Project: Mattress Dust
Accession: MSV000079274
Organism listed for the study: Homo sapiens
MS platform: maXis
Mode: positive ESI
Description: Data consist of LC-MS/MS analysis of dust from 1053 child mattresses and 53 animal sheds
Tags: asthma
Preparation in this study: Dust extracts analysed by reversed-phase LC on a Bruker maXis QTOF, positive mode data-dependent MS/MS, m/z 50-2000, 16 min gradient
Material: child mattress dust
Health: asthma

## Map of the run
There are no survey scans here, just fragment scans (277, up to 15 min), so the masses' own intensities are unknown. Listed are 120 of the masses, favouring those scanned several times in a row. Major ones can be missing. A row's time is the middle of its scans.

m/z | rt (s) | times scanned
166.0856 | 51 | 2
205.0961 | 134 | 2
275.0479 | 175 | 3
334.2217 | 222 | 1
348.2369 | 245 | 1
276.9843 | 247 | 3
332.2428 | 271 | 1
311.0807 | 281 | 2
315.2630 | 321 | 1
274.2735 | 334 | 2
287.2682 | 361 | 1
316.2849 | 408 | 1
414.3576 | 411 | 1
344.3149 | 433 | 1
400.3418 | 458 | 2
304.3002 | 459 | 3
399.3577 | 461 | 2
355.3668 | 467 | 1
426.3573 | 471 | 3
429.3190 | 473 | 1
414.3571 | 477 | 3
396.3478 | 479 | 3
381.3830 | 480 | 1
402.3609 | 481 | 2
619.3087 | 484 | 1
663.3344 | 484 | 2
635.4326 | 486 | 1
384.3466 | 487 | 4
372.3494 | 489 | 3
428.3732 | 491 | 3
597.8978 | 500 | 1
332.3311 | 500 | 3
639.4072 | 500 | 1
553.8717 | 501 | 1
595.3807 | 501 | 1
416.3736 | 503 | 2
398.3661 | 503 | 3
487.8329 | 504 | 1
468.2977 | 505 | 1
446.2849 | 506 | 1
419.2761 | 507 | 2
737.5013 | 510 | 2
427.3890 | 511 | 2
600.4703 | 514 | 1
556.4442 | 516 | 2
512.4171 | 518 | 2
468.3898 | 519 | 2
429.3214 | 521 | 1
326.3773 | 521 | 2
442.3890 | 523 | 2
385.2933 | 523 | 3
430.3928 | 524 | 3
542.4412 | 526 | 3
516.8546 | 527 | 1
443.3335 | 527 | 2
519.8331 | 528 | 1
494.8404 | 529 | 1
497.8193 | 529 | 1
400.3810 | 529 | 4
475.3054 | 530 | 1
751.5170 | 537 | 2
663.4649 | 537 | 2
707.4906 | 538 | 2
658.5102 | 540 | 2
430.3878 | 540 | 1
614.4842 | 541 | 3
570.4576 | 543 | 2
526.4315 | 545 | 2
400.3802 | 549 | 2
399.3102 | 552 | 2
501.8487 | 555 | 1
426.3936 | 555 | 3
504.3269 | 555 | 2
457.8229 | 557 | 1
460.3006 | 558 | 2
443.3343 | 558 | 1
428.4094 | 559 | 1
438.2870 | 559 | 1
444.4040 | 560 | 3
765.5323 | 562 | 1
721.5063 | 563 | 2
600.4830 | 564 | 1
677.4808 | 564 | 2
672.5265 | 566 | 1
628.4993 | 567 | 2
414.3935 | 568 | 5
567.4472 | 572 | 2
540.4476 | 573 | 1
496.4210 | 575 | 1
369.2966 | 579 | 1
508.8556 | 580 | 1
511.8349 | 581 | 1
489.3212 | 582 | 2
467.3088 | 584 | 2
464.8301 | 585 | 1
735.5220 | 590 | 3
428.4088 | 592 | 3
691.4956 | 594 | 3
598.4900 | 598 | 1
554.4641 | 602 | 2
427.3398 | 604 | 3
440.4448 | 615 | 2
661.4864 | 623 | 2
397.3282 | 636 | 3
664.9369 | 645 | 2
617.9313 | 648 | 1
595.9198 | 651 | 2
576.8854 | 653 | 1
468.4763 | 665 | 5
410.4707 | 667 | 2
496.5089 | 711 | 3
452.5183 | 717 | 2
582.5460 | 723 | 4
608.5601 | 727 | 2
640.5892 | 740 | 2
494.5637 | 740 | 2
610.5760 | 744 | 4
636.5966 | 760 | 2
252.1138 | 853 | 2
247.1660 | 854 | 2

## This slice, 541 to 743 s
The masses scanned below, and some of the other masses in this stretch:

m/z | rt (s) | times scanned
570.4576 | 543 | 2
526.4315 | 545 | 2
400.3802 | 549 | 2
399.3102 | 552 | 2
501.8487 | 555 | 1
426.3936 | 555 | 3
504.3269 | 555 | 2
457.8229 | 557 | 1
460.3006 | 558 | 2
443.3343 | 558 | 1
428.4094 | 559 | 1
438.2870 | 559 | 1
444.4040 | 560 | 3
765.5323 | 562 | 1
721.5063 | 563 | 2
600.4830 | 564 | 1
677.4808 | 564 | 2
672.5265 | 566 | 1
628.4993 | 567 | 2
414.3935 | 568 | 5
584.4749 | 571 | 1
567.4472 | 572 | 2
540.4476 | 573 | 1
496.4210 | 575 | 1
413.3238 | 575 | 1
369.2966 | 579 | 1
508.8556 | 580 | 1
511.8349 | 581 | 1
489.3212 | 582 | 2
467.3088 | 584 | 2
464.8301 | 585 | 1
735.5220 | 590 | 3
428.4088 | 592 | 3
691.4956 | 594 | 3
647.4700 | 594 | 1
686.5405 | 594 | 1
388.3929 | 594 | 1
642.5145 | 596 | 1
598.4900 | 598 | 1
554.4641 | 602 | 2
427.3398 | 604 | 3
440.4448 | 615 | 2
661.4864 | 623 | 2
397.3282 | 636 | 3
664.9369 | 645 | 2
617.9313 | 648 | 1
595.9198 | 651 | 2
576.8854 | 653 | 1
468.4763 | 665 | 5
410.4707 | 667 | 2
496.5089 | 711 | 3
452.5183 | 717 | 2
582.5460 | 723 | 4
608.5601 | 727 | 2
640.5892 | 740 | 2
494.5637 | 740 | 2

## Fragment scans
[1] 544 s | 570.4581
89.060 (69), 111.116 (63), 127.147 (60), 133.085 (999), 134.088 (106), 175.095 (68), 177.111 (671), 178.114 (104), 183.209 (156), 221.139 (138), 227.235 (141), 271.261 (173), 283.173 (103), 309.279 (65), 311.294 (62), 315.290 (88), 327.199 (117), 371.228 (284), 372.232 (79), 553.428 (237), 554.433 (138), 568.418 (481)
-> C29H64NO9+; most likely C29H60O9 as [M+NH4]+. No structure assigned. Confidence 0.98.
Fragment ions: 89.060: C4H9O2+ | 111.116: C8H15+ | 127.147: C9H19+ | 133.085: C6H13O3+ | 175.095: C8H15O4+ | 177.111: C8H17O4+ | 183.209: C13H27+ | 221.139: C10H21O5+ | 227.235: C15H31O+ | 271.261: C17H35O2+ | 283.173: C12H27O7+ | 309.279: C20H37O2+ | 311.294: C20H39O2+ | 327.199: C14H31O8+ | 371.228: C16H35O9+ | 553.428: C29H61O9+
Candidates for C29H60O9 [M+NH4]+, with the chance of each: CCCCCCCCCCCCCOCCOCCOCCOCCOCCOCCOCCOCCO, p=28% | CC(C)CCCCCCCCCCOCCOCCOCCOCCOCCOCCOCCOCCO, p=10% | something else, p=62%

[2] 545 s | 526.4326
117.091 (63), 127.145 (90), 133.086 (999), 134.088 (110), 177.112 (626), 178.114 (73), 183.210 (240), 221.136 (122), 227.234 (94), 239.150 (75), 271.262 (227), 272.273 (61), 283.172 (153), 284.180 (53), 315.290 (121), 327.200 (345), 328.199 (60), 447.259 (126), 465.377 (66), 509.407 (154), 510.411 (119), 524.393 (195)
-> C27H60NO8+; most likely C27H56O8 as [M+NH4]+. No structure assigned. Confidence 0.98. Class: Organooxygen compounds.
Fragment ions: 117.091: C6H13O2+ | 183.210: C13H27+ | 227.234: C15H31O+ | 239.150: C10H23O6+ | 271.262: C17H35O2+ | 327.200: C14H31O8+ | 328.199: C13H30NO8+ | 465.377: C25H53O7+ | 509.407: C27H57O8+
Candidates for C27H56O8 [M+NH4]+, with the chance of each: CCCCCCCCCCCCCOCCOCCOCCOCCOCCOCCOCCO, p=23% | CC(C)CCCCCCCCCCOCCOCCOCCOCCOCCOCCOCCO, p=15% | something else, p=62%

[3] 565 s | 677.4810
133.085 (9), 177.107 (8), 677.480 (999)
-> Tentatively CCCCCCCCCCCCCCOCCOCCOCCOCCOCCOCCOCCOCCOCCOCCO or a related isomer (C34H70O11, [M+Na]+). Confidence 0.51. Class: Organooxygen compounds. Another ion of the same compound would help confirm this.
Fragment ions: 133.085: C6H13O3+ | 677.480: precursor

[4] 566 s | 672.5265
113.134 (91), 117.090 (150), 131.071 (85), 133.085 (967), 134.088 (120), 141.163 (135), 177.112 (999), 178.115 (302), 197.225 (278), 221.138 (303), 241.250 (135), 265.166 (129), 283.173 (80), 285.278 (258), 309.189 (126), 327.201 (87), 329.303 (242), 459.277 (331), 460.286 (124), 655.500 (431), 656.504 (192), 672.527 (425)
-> Comes out with scan 3, and the two masses fit one molecule, C34H70O11, as [M+Na]+ there and [M+NH4]+ here. That would make the ion C34H74NO11+.
Fragment ions: 113.134: C8H17+ | 117.090: C6H13O2+ | 131.071: C6H11O3+ | 133.085: C6H13O3+ | 141.163: C10H21+ | 177.112: C8H17O4+ | 197.225: C14H29+ | 221.138: C10H21O5+ | 241.250: C16H33O+ | 265.166: C12H25O6+ | 283.173: C12H27O7+ | 285.278: C18H37O2+ | 309.189: C14H29O7+ | 327.201: C14H31O8+ | 329.303: C20H41O3+ | 459.277: C20H43O11+ | 655.500: C34H71O11+ | 672.527: precursor
Candidates for C34H70O11 [M+NH4]+, with the chance of each: CCCCCCCCCCCCCCOCCOCCOCCOCCOCCOCCOCCOCCOCCOCCO, p=44% | something else, p=56%

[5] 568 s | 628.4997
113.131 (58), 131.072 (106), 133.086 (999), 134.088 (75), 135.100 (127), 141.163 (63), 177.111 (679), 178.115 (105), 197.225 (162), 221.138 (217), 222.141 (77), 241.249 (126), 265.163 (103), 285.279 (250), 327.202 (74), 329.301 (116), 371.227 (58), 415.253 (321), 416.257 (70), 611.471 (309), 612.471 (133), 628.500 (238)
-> C32H70NO10+; most likely C32H66O10 as [M+NH4]+. No structure assigned. Confidence 0.99. Class: Organooxygen compounds.
Fragment ions: 113.131: C8H17+ | 131.072: C6H11O3+ | 133.086: C6H13O3+ | 135.100: C6H15O3+ | 141.163: C10H21+ | 177.111: C8H17O4+ | 197.225: C14H29+ | 221.138: C10H21O5+ | 265.163: C12H25O6+ | 285.279: C18H37O2+ | 327.202: C14H31O8+ | 371.227: C16H35O9+ | 415.253: C18H39O10+ | 611.471: C32H67O10+ | 612.471: C31H66NO10+ | 628.500: precursor
Candidates for C32H66O10 [M+NH4]+, with the chance of each: CCCCCCCCCCCCCCOCCOCCOCCOCCOCCOCCOCCOCCOCCO, p=49% | something else, p=51%

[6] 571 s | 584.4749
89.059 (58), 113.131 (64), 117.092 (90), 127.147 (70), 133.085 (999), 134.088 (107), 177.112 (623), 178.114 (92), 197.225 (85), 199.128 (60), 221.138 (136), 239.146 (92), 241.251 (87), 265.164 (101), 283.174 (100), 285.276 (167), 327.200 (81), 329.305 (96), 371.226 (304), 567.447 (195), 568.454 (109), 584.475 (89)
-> Tentatively CCCCCCCCCCCCCCOCCOCCOCCOCCOCCOCCOCCOCCO or a related isomer (C30H62O9, [M+NH4]+). Confidence 0.52. Class: Organooxygen compounds.
Fragment ions: 89.059: C4H9O2+ | 113.131: C8H17+ | 117.092: C6H13O2+ | 127.147: C9H19+ | 133.085: C6H13O3+ | 177.112: C8H17O4+ | 197.225: C14H29+ | 221.138: C10H21O5+ | 239.146: C17H19O+ | 241.251: C16H33O+ | 265.164: C12H25O6+ | 283.174: C12H27O7+ | 285.276: C18H37O2+ | 327.200: C14H31O8+ | 371.226: C16H35O9+ | 567.447: C30H63O9+ | 584.475: precursor

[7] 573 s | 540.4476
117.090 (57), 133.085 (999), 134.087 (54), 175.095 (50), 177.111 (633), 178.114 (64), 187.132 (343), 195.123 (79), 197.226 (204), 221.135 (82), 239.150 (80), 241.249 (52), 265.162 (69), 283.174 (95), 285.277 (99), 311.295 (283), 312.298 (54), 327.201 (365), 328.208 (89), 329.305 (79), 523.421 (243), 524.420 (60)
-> C28H62NO8+; most likely C28H58O8 as [M+NH4]+. No structure assigned. Confidence 0.85. Class: Organooxygen compounds. This scan alone may not settle the call.
Fragment ions: 117.090: C6H13O2+ | 175.095: C8H15O4+ | 187.132: C10H19O3+ | 195.123: C8H19O5+ | 197.226: C14H29+ | 239.150: C10H23O6+ | 265.162: C12H25O6+ | 283.174: C12H27O7+ | 285.277: C18H37O2+ | 327.201: C14H31O8+ | 523.421: C28H59O8+ | 524.420: C27H58NO8+
Candidates for C28H58O8 [M+NH4]+, with the chance of each: CCCCCCCCCCCCCCOCCOCCOCCOCCOCCOCCOCCO, p=36% | something else, p=64%

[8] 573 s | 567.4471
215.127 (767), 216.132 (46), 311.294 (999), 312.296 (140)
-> Elutes with scan 6, and together they fit one molecule, C30H62O9, as [M+NH4]+ there and [M+H]+ here. So this ion is probably C30H63O9+.
Fragment ions: 215.127: C11H19O4+ | 311.294: C20H39O2+
Candidates for C30H62O9 [M+H]+, with the chance of each: CCCCCCCCCCCCCCOCCOCCOCCOCCOCCOCCOCCOCCO, p=35% | something else, p=65%

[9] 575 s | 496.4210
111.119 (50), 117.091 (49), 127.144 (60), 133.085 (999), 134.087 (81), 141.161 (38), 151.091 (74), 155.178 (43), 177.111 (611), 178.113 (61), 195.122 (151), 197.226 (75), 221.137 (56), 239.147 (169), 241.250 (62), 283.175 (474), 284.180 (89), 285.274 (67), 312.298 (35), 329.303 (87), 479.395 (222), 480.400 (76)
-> C26H58NO7+; most likely C26H54O7 as [M+NH4]+. No structure assigned. Confidence 0.85. Class: Organooxygen compounds. This scan alone may not settle the call.
Fragment ions: 117.091: C6H13O2+ | 155.178: C11H23+ | 195.122: C8H19O5+ | 197.226: C14H29+ | 239.147: C10H23O6+ | 241.250: C16H33O+ | 283.175: C12H27O7+ | 479.395: C26H55O7+
Candidates for C26H54O7 [M+NH4]+, with the chance of each: 3,6,9,12,15,18-Hexaoxadotriacontan-1-ol, CCCCCCCCCCCCCCOCCOCCOCCOCCOCCOCCO, p=42% | something else, p=58%

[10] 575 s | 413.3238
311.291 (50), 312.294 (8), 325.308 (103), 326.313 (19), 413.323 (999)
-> C22H46NaO5+; most likely C22H46O5 as [M+Na]+. No structure assigned. Another ion of the same compound would help confirm this. Confidence 0.75.
Fragment ions: 311.291: C20H39O2+ | 325.308: C21H41O2+ | 413.323: precursor

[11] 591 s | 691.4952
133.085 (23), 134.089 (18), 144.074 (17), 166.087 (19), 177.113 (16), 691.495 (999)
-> Best ion formula, uncertain: C35H72NaO11+. Another ion of the same compound would help confirm this.

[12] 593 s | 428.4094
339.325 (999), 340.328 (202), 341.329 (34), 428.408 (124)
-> C26H54NO3+; most likely C26H54NO3 as [M]+. No structure assigned. Confidence 0.81.
Fragment ions: 339.325: C22H43O2+ | 428.408: precursor
Candidates for C26H54NO3 [M]+, with the chance of each: CCCCCCCCCCCCCCCCCCCC(=O)OCC[N+](C)(C)CCO (in silico), p=17% | something else, p=83%

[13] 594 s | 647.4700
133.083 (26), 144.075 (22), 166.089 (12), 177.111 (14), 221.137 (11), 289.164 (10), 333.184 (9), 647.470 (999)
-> Best ion formula, uncertain: C33H68NaO10+. This scan alone may not settle the call.

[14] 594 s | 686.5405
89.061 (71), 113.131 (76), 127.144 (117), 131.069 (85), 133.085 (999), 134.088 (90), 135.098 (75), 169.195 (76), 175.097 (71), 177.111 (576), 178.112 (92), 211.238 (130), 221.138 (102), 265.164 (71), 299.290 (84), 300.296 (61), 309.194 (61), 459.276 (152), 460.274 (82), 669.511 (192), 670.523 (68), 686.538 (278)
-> C35H76NO11+; most likely C35H72O11 as [M+NH4]+. No structure assigned. Confidence 0.89. Class: Organooxygen compounds.
Fragment ions: 89.061: C4H9O2+ | 113.131: C8H17+ | 131.069: C6H11O3+ | 133.085: C6H13O3+ | 169.195: C12H25+ | 175.097: C8H15O4+ | 177.111: C8H17O4+ | 221.138: C10H21O5+ | 265.164: C12H25O6+ | 459.276: C20H43O11+ | 460.274: C19H42NO11+ | 669.511: C35H73O11+ | 686.538: precursor
Candidates for C35H72O11 [M+NH4]+, with the chance of each: CCCCCCCCCCCCCCCOCCOCCOCCOCCOCCOCCOCCOCCOCCOCCO, p=52% | something else, p=48%

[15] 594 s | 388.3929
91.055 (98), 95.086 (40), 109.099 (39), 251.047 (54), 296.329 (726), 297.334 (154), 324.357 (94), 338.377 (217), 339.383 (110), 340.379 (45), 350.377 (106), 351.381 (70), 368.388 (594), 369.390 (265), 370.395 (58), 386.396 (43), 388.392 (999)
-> N-Benzyldimethylstearyl ammonium, CCCCCCCCCCCCCCCCCC[N+](C)(C)Cc1ccccc1 or a close isomer (C27H50N, [M]+).

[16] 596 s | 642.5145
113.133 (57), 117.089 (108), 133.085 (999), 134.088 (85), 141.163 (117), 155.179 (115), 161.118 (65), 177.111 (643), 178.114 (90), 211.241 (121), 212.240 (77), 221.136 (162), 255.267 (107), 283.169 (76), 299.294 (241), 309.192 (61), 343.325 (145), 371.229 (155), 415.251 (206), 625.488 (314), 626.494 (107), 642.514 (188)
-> C33H72NO10+; most likely C33H68O10 as [M+NH4]+. No structure assigned. Confidence 0.98. Class: Organooxygen compounds.
Fragment ions: 113.133: C8H17+ | 117.089: C6H13O2+ | 133.085: C6H13O3+ | 141.163: C10H21+ | 155.179: C11H23+ | 161.118: C8H17O3+ | 177.111: C8H17O4+ | 211.241: C15H31+ | 221.136: C10H21O5+ | 255.267: C17H35O+ | 283.169: C19H23O2+ | 299.294: C19H39O2+ | 309.192: C14H29O7+ | 371.229: C16H35O9+ | 415.251: C18H39O10+ | 625.488: C33H69O10+ | 642.514: precursor
Candidates for C33H68O10 [M+NH4]+, with the chance of each: CCCCCCCCCCCCCCCOCCOCCOCCOCCOCCOCCOCCOCCOCCO, p=45% | something else, p=55%

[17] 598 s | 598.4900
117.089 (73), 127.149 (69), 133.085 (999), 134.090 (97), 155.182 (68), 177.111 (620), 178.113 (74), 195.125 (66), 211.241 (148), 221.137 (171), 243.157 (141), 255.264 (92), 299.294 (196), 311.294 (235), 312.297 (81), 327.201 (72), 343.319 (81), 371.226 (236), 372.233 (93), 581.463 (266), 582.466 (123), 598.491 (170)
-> Tentatively CCCCCCCCCCCCCCCOCCOCCOCCOCCOCCOCCOCCOCCO or a related isomer (C31H64O9, [M+NH4]+). Confidence 0.51. Class: Organooxygen compounds.
Fragment ions: 117.089: C6H13O2+ | 127.149: C9H19+ | 211.241: C15H31+ | 243.157: C13H23O4+ | 299.294: C19H39O2+ | 311.294: C20H39O2+ | 327.201: C14H31O8+ | 371.226: C16H35O9+ | 581.463: C31H65O9+ | 598.491: precursor
Candidates for C31H64O9 [M+NH4]+, with the chance of each: CCCCCCCCCCCCCCCOCCOCCOCCOCCOCCOCCOCCOCCO, p=41% | something else, p=59%

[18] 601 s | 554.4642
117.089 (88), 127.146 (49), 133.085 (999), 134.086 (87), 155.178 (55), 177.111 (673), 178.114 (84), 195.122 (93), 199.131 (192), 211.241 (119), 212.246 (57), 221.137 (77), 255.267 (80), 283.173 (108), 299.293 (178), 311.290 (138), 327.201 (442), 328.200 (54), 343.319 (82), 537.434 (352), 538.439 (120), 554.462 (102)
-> Tentatively CCCCCCCCCCCCCCCOCCOCCOCCOCCOCCOCCOCCO or a related isomer (C29H60O8, [M+NH4]+). Confidence 0.53. Class: Organooxygen compounds.
Fragment ions: 127.146: C9H19+ | 155.178: C11H23+ | 195.122: C8H19O5+ | 199.131: C11H19O3+ | 211.241: C15H31+ | 255.267: C17H35O+ | 283.173: C12H27O7+ | 299.293: C19H39O2+ | 327.201: C14H31O8+ | 328.200: C13H30NO8+ | 537.434: C29H61O8+ | 554.462: precursor

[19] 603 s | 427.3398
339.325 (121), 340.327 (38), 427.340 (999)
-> Tentatively 2-[2-[2-(2-pentadecoxyethoxy)ethoxy]ethoxy]ethanol, CCCCCCCCCCCCCCCOCCOCCOCCOCCO or a related isomer (C23H48O5, [M+Na]+). Confidence 0.64. Class: Organooxygen compounds. Another ion of the same compound would help confirm this.
Fragment ions: 339.325: C22H43O2+ | 427.340: precursor

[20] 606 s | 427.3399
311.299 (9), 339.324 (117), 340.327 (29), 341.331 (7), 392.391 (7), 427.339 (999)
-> Best ion formula, uncertain: C25H47O5+. Another ion of the same compound would help confirm this. Confidence 0.57.
Fragment ions: 339.324: C22H43O2+ | 427.339: precursor

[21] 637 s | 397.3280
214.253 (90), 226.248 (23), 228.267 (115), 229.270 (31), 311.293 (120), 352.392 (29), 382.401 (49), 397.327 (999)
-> No confident formula. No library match.

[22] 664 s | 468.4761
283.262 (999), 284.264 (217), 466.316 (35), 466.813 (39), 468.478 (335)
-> C30H62NO2+; most likely C30H62NO2 as [M]+. No structure assigned. Confidence 0.83. Class: Fatty Acyls.
Fragment ions: 283.262: C18H35O2+ | 468.478: precursor
Candidates for C30H62NO2 [M]+, with the chance of each: CCCCCCCCCCCCCCCC(=O)OCC[N+](C)(C)CCCCCCCCCC (in silico), p=12% | tributyl(2-hexadecanoyloxyethyl)azanium, CCCCCCCCCCCCCCCC(=O)OCC[N+](CCCC)(CCCC)CCCC, p=11% | something else, p=77%

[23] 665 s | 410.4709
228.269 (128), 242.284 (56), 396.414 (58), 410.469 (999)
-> Ion formula C28H60N+; adduct and structure open. Confidence 0.98. Class: Organonitrogen compounds.
Fragment ions: 228.269: C15H34N+ | 242.284: C16H36N+ | 410.469: precursor
Candidates for C28H60N [M]+, with the chance of each: dodecyl-ethyl-methyl-tridecan-2-ylazanium, CCCCCCCCCCCC[N+](C)(CC)C(C)CCCCCCCCCCC, p=27% | dimethyl-di(tridecyl)azanium, CCCCCCCCCCCCC[N+](C)(C)CCCCCCCCCCCCC, p=4% | something else, p=69%

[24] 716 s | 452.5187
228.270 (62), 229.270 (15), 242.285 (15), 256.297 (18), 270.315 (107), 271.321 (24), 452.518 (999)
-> Ion formula C31H66N+; adduct and structure open. Confidence 0.91. Class: Organonitrogen compounds.
Fragment ions: 228.270: C15H34N+ | 242.285: C16H36N+ | 256.297: C17H38N+ | 270.315: C18H40N+ | 452.518: precursor
Candidates for C31H66N [M]+, with the chance of each: hexadecyl-dimethyl-tridecylazanium, CCCCCCCCCCCCCCCC[N+](C)(C)CCCCCCCCCCCCC, p=27% | something else, p=73%

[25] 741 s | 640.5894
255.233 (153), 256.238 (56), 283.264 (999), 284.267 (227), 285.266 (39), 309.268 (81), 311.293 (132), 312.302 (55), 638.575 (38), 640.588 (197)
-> Best ion formula, uncertain: C39H78NO5+.
Fragment ions: 255.233: C16H31O2+ | 283.264: C18H35O2+ | 311.293: C20H39O2+ | 640.588: precursor

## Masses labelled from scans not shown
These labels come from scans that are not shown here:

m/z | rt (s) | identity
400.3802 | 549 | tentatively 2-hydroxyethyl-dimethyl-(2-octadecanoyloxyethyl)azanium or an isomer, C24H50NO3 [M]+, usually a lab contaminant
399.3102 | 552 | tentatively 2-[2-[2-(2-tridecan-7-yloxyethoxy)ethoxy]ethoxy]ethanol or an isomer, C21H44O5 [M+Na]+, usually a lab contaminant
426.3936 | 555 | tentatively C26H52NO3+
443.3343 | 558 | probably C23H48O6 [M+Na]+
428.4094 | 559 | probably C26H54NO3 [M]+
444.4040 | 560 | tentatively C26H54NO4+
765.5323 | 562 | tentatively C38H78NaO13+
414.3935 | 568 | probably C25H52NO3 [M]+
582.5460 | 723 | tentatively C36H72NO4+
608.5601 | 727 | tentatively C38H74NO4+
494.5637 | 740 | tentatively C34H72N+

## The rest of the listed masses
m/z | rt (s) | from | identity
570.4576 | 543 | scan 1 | probably C29H60O9 [M+NH4]+
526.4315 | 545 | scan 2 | probably C27H56O8 [M+NH4]+
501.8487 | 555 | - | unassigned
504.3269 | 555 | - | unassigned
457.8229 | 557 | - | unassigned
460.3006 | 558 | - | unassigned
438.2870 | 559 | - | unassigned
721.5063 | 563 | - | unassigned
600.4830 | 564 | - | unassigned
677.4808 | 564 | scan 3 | tentatively CCCCCCCCCCCCCCOCCOCCOCCOCCOCCOCCOCCOCCOCCOCCO or an isomer, C34H70O11 [M+Na]+, usually a lab contaminant
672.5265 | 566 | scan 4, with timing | probably [M+NH4]+ of the molecule that gives 677.4808 (C34H70O11), usually a lab contaminant
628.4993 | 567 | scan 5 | probably C32H66O10 [M+NH4]+, in a PEG-type series, so probably a contaminant
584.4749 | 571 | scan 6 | tentatively CCCCCCCCCCCCCCOCCOCCOCCOCCOCCOCCOCCOCCO or an isomer, C30H62O9 [M+NH4]+, usually a lab contaminant
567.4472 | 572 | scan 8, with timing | probably [M+H]+ of the molecule that gives 584.4749 (tentatively CCCCCCCCCCCCCCOCCOCCOCCOCCOCCOCCOCCOCCO or an isomer), usually a lab contaminant
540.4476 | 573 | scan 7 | probably C28H58O8 [M+NH4]+, in a PEG-type series, so probably a contaminant
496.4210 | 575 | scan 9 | probably C26H54O7 [M+NH4]+, in a PEG-type series, so probably a contaminant
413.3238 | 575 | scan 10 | probably C22H46O5 [M+Na]+
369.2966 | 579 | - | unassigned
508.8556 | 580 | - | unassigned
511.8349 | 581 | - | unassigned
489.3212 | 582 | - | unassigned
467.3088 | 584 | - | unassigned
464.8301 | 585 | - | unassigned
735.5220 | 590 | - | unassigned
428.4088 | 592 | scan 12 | probably C26H54NO3 [M]+
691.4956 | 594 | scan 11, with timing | probably [M+Na]+ of the molecule that gives 686.5405 (C35H72O11)
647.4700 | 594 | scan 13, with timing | probably [M+Na]+ of the molecule that gives 642.5145 (C33H68O10)
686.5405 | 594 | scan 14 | probably C35H72O11 [M+NH4]+
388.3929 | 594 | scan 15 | likely N-Benzyldimethylstearyl ammonium or an isomer, C27H50N [M]+, usually a lab contaminant
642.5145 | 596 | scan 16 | probably C33H68O10 [M+NH4]+
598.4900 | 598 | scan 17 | tentatively CCCCCCCCCCCCCCCOCCOCCOCCOCCOCCOCCOCCOCCO or an isomer, C31H64O9 [M+NH4]+, usually a lab contaminant
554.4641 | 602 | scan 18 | tentatively CCCCCCCCCCCCCCCOCCOCCOCCOCCOCCOCCOCCO or an isomer, C29H60O8 [M+NH4]+, usually a lab contaminant
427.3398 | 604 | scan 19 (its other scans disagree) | tentatively 2-[2-[2-(2-pentadecoxyethoxy)ethoxy]ethoxy]ethanol or an isomer, C23H48O5 [M+Na]+, usually a lab contaminant
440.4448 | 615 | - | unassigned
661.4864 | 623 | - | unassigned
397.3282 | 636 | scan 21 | unassigned
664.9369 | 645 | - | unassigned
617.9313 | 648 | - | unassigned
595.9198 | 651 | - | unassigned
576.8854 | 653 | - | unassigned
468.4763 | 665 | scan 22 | probably C30H62NO2 [M]+
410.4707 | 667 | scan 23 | C28H60N+
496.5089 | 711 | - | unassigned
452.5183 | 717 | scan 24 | C31H66N+
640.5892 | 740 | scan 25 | tentatively C39H78NO5+

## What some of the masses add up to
- At 564 s, 2 masses probably come from one molecule, tentatively CCCCCCCCCCCCCCOCCOCCOCCOCCOCCOCCOCCOCCOCCOCCO or an isomer (C34H70O11), usually a lab contaminant: 677.4808 [M+Na]+ and 672.5265 [M+NH4]+.
- At 571 s, 2 masses probably come from one molecule, tentatively CCCCCCCCCCCCCCOCCOCCOCCOCCOCCOCCOCCOCCO or an isomer (C30H62O9), usually a lab contaminant: 584.4749 [M+NH4]+ and 567.4472 [M+H]+.
- At 594 s, 2 masses probably come from one molecule, C35H72O11: 686.5405 [M+NH4]+ and 691.4956 [M+Na]+.
- At 596 s, 2 masses probably come from one molecule, C33H68O10: 642.5145 [M+NH4]+ and 647.4700 [M+Na]+.